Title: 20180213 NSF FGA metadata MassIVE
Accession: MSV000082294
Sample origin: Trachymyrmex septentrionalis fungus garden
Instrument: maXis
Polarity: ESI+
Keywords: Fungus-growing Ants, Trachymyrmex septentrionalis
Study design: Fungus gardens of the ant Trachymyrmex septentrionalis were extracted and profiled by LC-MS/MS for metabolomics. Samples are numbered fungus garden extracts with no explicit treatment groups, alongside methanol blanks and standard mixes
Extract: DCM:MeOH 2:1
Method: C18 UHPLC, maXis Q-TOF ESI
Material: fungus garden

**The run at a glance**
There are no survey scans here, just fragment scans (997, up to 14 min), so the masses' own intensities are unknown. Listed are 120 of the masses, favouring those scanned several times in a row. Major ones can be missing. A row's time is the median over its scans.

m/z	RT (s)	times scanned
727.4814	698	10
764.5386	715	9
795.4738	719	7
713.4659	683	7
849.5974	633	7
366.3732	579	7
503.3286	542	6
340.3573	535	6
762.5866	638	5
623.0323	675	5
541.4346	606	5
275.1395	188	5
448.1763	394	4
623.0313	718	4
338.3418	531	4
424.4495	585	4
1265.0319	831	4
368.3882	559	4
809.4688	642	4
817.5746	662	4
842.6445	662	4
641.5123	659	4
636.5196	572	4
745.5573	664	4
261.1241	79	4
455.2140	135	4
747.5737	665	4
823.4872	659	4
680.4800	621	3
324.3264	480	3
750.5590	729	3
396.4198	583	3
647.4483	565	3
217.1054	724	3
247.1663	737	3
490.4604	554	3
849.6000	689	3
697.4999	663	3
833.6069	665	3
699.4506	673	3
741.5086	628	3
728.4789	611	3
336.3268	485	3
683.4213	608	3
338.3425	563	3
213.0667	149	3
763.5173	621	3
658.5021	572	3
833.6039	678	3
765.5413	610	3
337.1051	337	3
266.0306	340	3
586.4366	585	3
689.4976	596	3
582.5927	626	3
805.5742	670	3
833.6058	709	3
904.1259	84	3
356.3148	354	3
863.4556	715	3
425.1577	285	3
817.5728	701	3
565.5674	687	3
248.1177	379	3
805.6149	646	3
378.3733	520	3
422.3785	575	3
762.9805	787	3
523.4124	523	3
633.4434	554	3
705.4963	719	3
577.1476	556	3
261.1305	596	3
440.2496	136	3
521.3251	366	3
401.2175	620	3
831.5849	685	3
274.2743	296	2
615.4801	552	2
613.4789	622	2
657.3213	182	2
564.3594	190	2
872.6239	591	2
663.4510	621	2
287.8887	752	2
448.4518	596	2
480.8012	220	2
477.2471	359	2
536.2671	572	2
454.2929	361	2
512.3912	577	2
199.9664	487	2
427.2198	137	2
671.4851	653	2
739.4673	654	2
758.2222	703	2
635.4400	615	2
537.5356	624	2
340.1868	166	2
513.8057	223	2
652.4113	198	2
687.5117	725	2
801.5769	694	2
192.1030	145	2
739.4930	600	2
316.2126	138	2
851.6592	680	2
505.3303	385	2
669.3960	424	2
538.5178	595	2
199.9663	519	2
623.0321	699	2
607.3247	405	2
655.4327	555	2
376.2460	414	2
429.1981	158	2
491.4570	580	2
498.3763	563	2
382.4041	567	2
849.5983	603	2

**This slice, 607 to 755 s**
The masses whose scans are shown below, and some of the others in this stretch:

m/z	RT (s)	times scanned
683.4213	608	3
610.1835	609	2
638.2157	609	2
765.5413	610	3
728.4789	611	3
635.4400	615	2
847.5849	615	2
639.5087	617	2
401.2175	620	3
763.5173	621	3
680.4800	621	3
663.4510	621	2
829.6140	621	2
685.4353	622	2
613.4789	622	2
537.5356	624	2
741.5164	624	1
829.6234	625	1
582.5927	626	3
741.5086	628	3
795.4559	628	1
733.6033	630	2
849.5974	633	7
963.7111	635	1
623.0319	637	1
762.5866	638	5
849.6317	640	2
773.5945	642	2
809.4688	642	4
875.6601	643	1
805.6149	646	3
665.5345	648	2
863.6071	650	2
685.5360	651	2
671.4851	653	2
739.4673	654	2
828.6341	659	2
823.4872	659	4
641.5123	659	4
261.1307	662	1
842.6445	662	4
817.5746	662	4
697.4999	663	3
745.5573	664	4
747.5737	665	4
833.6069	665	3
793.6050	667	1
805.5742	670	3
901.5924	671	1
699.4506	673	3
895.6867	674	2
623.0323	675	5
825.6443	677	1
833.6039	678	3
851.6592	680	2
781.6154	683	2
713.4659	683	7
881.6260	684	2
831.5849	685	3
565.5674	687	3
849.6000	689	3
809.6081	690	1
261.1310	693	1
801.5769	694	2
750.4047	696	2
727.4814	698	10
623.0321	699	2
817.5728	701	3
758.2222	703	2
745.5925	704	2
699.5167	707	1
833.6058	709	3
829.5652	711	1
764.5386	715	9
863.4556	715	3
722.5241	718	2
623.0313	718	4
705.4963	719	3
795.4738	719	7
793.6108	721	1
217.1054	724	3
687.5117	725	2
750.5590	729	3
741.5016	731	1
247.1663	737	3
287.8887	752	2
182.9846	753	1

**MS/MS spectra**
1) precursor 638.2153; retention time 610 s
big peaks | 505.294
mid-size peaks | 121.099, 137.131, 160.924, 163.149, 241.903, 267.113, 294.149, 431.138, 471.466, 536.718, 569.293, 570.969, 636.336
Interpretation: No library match. No formula scored well. By mass alone: 163.149 C12H19+.

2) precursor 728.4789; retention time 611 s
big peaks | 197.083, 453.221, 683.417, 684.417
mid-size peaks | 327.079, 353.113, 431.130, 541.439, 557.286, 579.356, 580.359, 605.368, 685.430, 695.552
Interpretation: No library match. No formula scored well. Losses from the precursor: C2H7N to 683.417.

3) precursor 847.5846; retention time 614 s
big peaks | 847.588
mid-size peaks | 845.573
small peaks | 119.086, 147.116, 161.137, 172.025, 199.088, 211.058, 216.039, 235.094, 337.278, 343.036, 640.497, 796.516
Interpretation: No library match. No formula scored well. By mass alone: 119.086 C9H11+.

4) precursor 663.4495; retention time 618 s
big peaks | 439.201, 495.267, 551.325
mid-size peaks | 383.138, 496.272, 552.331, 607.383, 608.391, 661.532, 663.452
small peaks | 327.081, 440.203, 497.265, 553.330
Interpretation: Level 2: Tris(2,4-di-tert-butylphenyl)phosphate | C42H63O4P | [M+H]+ | O(c1ccc(C(C)(C)C)cc1C(C)(C)C)P(=O)(Oc1ccc(C(C)(C)C)cc1C(C)(C)C)Oc1ccc(C(C)(C)C)cc1C(C)(C)C

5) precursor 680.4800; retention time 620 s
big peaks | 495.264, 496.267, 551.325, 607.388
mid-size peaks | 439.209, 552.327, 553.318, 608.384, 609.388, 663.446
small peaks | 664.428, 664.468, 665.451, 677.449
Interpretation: Elutes with scan 4, and together they fit one molecule, C42H63O4P, as [M+H]+ there and [M+NH4]+ here. That would make the ion C42H67NO4P+.

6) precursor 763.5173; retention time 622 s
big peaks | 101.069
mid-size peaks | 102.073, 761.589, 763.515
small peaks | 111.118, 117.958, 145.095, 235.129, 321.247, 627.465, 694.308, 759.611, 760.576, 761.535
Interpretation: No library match. No formula scored well. By mass alone: 111.118 C8H15+, 101.069 C4H9N2O+.

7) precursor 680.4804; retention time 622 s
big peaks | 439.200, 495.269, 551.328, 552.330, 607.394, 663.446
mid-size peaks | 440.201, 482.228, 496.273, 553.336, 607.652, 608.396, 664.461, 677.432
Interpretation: Appears at about the same time as scan 4, and the two masses fit one molecule, C42H63O4P, as [M+H]+ there and [M+NH4]+ here. [M+NH4]+ of C42H63O4P, probably Tris(2,4-di-tert-butylphenyl)phosphate, CC(C)(C)c1ccc(OP(=O)(Oc2ccc(C(C)(C)C)cc2C(C)(C)C)Oc2ccc(C(C)(C)C)cc2C(C)(C)C)c(C(C)(C)C)c1. A better scan would help confirm this. (p = 0.75).
Possible structures for C42H63O4P [M+NH4]+ (probability): Tris(2,4-di-tert-butylphenyl)phosphate, CC(C)(C)c1ccc(OP(=O)(Oc2ccc(C(C)(C)C)cc2C(C)(C)C)Oc2ccc(C(C)(C)C)cc2C(C)(C)C)c(C(C)(C)C)c1, p=0.75; other, p=0.25

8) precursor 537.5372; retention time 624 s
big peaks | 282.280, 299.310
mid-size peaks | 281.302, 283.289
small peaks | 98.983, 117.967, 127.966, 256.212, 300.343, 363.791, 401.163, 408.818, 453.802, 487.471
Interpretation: [M+H]+ of C34H68N2O2; a weak lead is N-[2-(hexadecanoylamino)ethyl]hexadecanamide, CCCCCCCCCCCCCCCC(=O)NCCNC(=O)CCCCCCCCCCCCCCC or something close to it. A better scan would help confirm this. (p = 0.59)

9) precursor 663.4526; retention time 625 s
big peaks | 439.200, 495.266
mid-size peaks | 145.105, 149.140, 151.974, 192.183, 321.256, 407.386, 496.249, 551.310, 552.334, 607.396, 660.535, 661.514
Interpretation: Ion formula C42H64O4P+; adduct and structure open. A better scan would help confirm this.

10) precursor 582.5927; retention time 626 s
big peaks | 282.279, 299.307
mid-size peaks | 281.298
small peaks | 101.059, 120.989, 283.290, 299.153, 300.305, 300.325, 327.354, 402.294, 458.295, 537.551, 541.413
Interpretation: Likely formula C36H72N2O2 ([M+NH4]+, ion C36H76N3O2+). A better scan would help confirm this. (p = 0.71).
Possible structures for C36H72N2O2 [M+NH4]+ (probability): N-[2-(hexadecanoylamino)ethyl]octadecanamide, CCCCCCCCCCCCCCCCCC(=O)NCCNC(=O)CCCCCCCCCCCCCCC, p=0.25; other, p=0.75

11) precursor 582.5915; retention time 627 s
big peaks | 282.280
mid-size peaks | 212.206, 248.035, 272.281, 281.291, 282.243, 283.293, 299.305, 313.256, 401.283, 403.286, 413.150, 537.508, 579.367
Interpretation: Best ion formula, uncertain: C36H76N3O2+. A better scan would help confirm this. (p = 0.69).
Possible structures for C36H72N2O2 [M+NH4]+ (probability): N-[2-(hexadecanoylamino)ethyl]octadecanamide, CCCCCCCCCCCCCCCCCC(=O)NCCNC(=O)CCCCCCCCCCCCCCC, p=0.30; other, p=0.70

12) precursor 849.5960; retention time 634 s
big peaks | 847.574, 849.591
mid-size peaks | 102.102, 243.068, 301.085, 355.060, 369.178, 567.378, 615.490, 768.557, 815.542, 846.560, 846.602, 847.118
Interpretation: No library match. No formula scored well. By mass alone: 102.102 C4H12N3+.

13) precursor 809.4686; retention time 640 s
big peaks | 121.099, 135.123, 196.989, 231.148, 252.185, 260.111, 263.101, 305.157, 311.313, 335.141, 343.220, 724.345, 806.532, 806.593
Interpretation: Best ion formula, uncertain: C42H75KO10P+. This ion alone may not settle the call.

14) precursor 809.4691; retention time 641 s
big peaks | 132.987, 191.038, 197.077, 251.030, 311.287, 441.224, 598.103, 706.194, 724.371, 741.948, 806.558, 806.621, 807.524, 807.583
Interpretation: Best ion formula, uncertain: C42H75KO10P+. This ion alone may not settle the call.

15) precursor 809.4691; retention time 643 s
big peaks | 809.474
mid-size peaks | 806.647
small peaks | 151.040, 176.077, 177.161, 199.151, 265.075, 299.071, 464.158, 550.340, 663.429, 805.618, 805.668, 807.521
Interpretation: Best ion formula, uncertain: C42H75KO10P+. This ion alone may not settle the call.

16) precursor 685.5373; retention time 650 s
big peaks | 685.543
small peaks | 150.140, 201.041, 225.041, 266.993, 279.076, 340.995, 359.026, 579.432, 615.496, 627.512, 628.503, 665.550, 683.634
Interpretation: Best ion formula, uncertain: C41H74NaO6+. The call may need more than this one scan.

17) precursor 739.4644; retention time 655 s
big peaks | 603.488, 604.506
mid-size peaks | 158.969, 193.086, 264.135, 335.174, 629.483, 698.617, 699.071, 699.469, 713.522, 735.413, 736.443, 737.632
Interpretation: Best ion formula, uncertain: C39H73KO8P+. This ion alone may not settle the call. (p = 0.75)

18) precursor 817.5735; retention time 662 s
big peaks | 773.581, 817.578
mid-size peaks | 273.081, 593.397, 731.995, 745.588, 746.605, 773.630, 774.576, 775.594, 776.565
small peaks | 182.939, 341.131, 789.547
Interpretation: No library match. No formula scored well. Losses from the precursor: CO2 to 773.581.

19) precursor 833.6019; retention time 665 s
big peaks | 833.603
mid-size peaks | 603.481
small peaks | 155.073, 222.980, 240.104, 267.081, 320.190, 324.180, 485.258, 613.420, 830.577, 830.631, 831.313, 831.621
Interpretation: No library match. No formula scored well.

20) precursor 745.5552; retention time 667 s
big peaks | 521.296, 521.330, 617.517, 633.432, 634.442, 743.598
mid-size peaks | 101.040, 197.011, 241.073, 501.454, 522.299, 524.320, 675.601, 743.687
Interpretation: Best ion formula, uncertain: C45H77O8+. A better scan would help confirm this.

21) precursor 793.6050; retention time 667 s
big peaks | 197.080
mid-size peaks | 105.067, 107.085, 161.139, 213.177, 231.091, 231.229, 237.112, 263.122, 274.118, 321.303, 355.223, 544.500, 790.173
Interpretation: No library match. No formula scored well. By mass alone: 161.139 C6H17N4O+.

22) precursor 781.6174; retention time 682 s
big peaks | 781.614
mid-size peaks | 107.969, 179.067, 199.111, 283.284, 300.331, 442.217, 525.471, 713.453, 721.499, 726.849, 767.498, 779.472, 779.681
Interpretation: Best ion formula, uncertain: C45H86N2O6P+. A better scan would help confirm this.

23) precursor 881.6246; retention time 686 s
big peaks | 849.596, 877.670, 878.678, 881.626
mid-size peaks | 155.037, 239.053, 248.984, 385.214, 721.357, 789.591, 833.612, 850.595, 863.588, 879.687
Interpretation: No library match. No formula scored well. Losses from the precursor: CH4O to 849.596.

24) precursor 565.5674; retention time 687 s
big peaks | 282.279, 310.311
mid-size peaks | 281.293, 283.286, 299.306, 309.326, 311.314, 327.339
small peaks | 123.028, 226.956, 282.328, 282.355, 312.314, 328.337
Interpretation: [M+H]+ of C36H72N2O2; probably N-[2-(hexadecanoylamino)ethyl]octadecanamide, CCCCCCCCCCCCCCCCCC(=O)NCCNC(=O)CCCCCCCCCCCCCCC or a near isomer. (p = 0.72)

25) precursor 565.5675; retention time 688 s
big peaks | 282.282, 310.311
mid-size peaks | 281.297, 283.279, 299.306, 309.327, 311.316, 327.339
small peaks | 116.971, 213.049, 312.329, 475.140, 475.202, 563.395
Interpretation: [M+H]+ of C36H72N2O2; probably N-[2-(hexadecanoylamino)ethyl]octadecanamide, CCCCCCCCCCCCCCCCCC(=O)NCCNC(=O)CCCCCCCCCCCCCCC or a near isomer. (p = 0.73) Likely class: Fatty Acyls.

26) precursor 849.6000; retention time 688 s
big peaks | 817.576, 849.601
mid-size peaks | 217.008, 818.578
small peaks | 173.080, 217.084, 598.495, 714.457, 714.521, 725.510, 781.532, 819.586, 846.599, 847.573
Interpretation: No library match. No formula scored well. Losses from the precursor: CH2O to 819.586, CH4O to 817.576, C5H8 to 781.532.

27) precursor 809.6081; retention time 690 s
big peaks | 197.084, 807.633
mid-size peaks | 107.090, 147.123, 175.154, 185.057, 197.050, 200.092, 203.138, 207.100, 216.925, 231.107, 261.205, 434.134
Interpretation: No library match. No formula scored well. By mass alone: 147.123 C5H15N4O+.

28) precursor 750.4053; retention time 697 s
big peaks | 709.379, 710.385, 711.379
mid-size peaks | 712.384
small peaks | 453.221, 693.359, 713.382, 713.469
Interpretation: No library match. Candidate ion formulas, none certain: C39H60NO13+, score 0.18.

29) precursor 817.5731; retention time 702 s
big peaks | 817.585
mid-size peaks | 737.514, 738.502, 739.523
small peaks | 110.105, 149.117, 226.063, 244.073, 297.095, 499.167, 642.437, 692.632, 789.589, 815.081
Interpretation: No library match. No formula scored well. Losses from the precursor: C6H6 to 739.523. By mass alone: 149.117 C7H17O3+.

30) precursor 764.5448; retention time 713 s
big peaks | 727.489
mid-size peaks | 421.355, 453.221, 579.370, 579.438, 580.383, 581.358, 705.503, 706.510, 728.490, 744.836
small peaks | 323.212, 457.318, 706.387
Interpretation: Best ion formula, uncertain: C40H79NO10P+. This ion alone may not settle the call. Much of the strong signal is not assigned to this ion.

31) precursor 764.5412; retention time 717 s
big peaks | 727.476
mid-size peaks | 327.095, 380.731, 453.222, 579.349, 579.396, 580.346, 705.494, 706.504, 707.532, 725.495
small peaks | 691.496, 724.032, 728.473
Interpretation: Best ion formula, uncertain: C40H79NO10P+. This ion alone may not settle the call. Much of the strong signal is not assigned to this ion.

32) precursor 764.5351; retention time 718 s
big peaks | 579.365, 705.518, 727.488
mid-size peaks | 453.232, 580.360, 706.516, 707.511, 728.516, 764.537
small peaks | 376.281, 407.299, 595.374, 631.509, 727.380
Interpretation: Best ion formula, uncertain: C40H79NO10P+. This ion alone may not settle the call. Much of the strong signal is not assigned to this ion.

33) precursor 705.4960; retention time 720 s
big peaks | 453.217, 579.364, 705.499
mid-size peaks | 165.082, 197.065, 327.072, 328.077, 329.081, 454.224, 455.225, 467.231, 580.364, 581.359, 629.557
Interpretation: Best ion formula, uncertain: C45H70O4P+.

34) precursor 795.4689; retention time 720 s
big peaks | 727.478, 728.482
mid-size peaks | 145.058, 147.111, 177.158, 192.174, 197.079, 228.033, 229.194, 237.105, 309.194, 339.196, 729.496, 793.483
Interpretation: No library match. No formula scored well. By mass alone: 147.111 C6H15N2O2+.

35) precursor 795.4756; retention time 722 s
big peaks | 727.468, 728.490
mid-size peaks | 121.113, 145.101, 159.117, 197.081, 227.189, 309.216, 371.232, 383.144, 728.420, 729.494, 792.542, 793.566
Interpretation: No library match. No formula scored well. By mass alone: 159.117 C12H15+, 145.101 C11H13+.

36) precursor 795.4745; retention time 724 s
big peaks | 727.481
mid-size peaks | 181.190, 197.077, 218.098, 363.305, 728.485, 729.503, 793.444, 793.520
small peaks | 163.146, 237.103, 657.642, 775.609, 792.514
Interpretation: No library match. No formula scored well.

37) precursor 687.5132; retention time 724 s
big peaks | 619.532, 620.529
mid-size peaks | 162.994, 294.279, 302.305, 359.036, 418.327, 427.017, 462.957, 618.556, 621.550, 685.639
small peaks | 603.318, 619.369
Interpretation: Likely inorganic or metal-containing ion. A better scan would help confirm this. (p = 0.75)

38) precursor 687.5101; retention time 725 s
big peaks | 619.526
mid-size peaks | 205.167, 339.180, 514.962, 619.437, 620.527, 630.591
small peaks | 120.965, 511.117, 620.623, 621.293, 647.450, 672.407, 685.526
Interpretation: Likely inorganic or metal-containing ion. A better scan would help confirm this. (p = 0.65)

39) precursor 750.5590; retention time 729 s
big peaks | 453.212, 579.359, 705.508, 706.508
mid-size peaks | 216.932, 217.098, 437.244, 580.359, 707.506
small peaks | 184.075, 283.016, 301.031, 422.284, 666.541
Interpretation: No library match. Candidate ion formulas, none certain: C40H81NO9P+, score 0.20.

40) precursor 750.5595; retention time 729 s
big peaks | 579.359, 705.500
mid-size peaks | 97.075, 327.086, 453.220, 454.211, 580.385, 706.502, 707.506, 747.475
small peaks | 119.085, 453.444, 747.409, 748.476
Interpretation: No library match. No formula scored well. Losses from the precursor: C2H7N to 705.500. By mass alone: 119.085 C9H11+.

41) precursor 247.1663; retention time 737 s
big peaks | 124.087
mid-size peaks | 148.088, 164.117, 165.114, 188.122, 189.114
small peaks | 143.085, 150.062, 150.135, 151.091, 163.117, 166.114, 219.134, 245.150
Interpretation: Ion formula C12H19N6+; adduct and structure open. A better scan would help confirm this. (p = 0.93)

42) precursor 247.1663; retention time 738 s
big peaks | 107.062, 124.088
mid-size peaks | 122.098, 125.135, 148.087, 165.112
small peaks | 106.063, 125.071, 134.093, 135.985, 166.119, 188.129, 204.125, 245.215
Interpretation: Ion formula C12H19N6+; adduct and structure open. A better scan would help confirm this.

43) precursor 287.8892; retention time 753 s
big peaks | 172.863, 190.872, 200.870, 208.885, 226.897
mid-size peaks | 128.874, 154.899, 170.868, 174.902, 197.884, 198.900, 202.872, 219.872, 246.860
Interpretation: Best ion formula, uncertain: C4H5Cl2KNO5S+. A better scan would help confirm this.

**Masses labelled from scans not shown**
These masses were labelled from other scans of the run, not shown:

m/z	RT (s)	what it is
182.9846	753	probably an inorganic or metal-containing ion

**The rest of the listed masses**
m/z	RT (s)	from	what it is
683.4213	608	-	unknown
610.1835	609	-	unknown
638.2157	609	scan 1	unknown
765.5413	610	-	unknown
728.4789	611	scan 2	unknown
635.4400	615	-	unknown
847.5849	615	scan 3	unknown
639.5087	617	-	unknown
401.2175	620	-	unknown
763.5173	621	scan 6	unknown
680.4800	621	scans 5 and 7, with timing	probably [M+NH4]+ of the molecule that gives 663.4510 (putatively Tris(2,4-di-tert-butylphenyl)phosphate), usually a lab contaminant
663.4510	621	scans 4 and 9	putatively Tris(2,4-di-tert-butylphenyl)phosphate, C42H63O4P [M+H]+, usually a lab contaminant
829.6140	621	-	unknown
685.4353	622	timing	probably [M+Na]+ of the molecule that gives 663.4510 (putatively Tris(2,4-di-tert-butylphenyl)phosphate), usually a lab contaminant
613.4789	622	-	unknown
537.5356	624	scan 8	tentatively N-[2-(hexadecanoylamino)ethyl]hexadecanamide or an isomer, C34H68N2O2 [M+H]+, usually a lab contaminant
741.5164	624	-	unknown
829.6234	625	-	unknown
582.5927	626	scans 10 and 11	probably C36H72N2O2 [M+NH4]+
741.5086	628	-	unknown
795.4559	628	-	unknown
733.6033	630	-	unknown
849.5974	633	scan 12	unknown
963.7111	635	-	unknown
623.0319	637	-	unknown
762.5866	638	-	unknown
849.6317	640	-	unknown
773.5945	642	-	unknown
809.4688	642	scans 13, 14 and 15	tentatively C42H75KO10P+
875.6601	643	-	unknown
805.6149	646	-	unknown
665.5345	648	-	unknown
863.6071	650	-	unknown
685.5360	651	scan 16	tentatively C41H74NaO6+
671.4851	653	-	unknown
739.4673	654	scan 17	tentatively C39H73KO8P+
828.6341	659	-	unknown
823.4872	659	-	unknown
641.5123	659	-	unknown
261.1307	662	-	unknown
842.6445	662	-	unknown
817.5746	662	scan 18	unknown
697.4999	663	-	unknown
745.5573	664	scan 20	tentatively C45H77O8+
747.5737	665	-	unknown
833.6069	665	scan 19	unknown
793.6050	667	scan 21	unknown
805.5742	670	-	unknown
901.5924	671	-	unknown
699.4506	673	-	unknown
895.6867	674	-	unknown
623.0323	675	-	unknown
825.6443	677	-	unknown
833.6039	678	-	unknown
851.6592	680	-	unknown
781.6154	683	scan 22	tentatively C45H86N2O6P+
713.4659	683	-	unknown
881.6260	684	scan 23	unknown
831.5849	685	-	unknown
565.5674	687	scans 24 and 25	likely N-[2-(hexadecanoylamino)ethyl]octadecanamide or an isomer, C36H72N2O2 [M+H]+, usually a lab contaminant
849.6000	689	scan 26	unknown
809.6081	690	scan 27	unknown
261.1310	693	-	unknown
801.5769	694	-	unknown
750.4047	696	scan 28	unknown
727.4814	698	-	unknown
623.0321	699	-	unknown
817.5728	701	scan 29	unknown
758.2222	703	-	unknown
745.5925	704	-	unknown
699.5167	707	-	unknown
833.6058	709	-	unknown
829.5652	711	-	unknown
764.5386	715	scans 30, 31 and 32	tentatively C40H79NO10P+ (the spectrum may be mixed)
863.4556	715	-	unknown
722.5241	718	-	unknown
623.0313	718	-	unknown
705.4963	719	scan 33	tentatively C45H70O4P+
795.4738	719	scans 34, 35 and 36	unknown
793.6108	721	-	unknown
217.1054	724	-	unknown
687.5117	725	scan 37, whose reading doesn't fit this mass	unknown
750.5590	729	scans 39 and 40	unknown
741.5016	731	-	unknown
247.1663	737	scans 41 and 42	probably C12H19N6+
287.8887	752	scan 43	tentatively C4H5Cl2KNO5S+

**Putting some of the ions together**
- At 621 s, 3 masses probably come from one molecule, putatively Tris(2,4-di-tert-butylphenyl)phosphate (C42H63O4P), usually a lab contaminant: 663.4510 [M+H]+, 685.4353 [M+Na]+ and 680.4800 [M+NH4]+.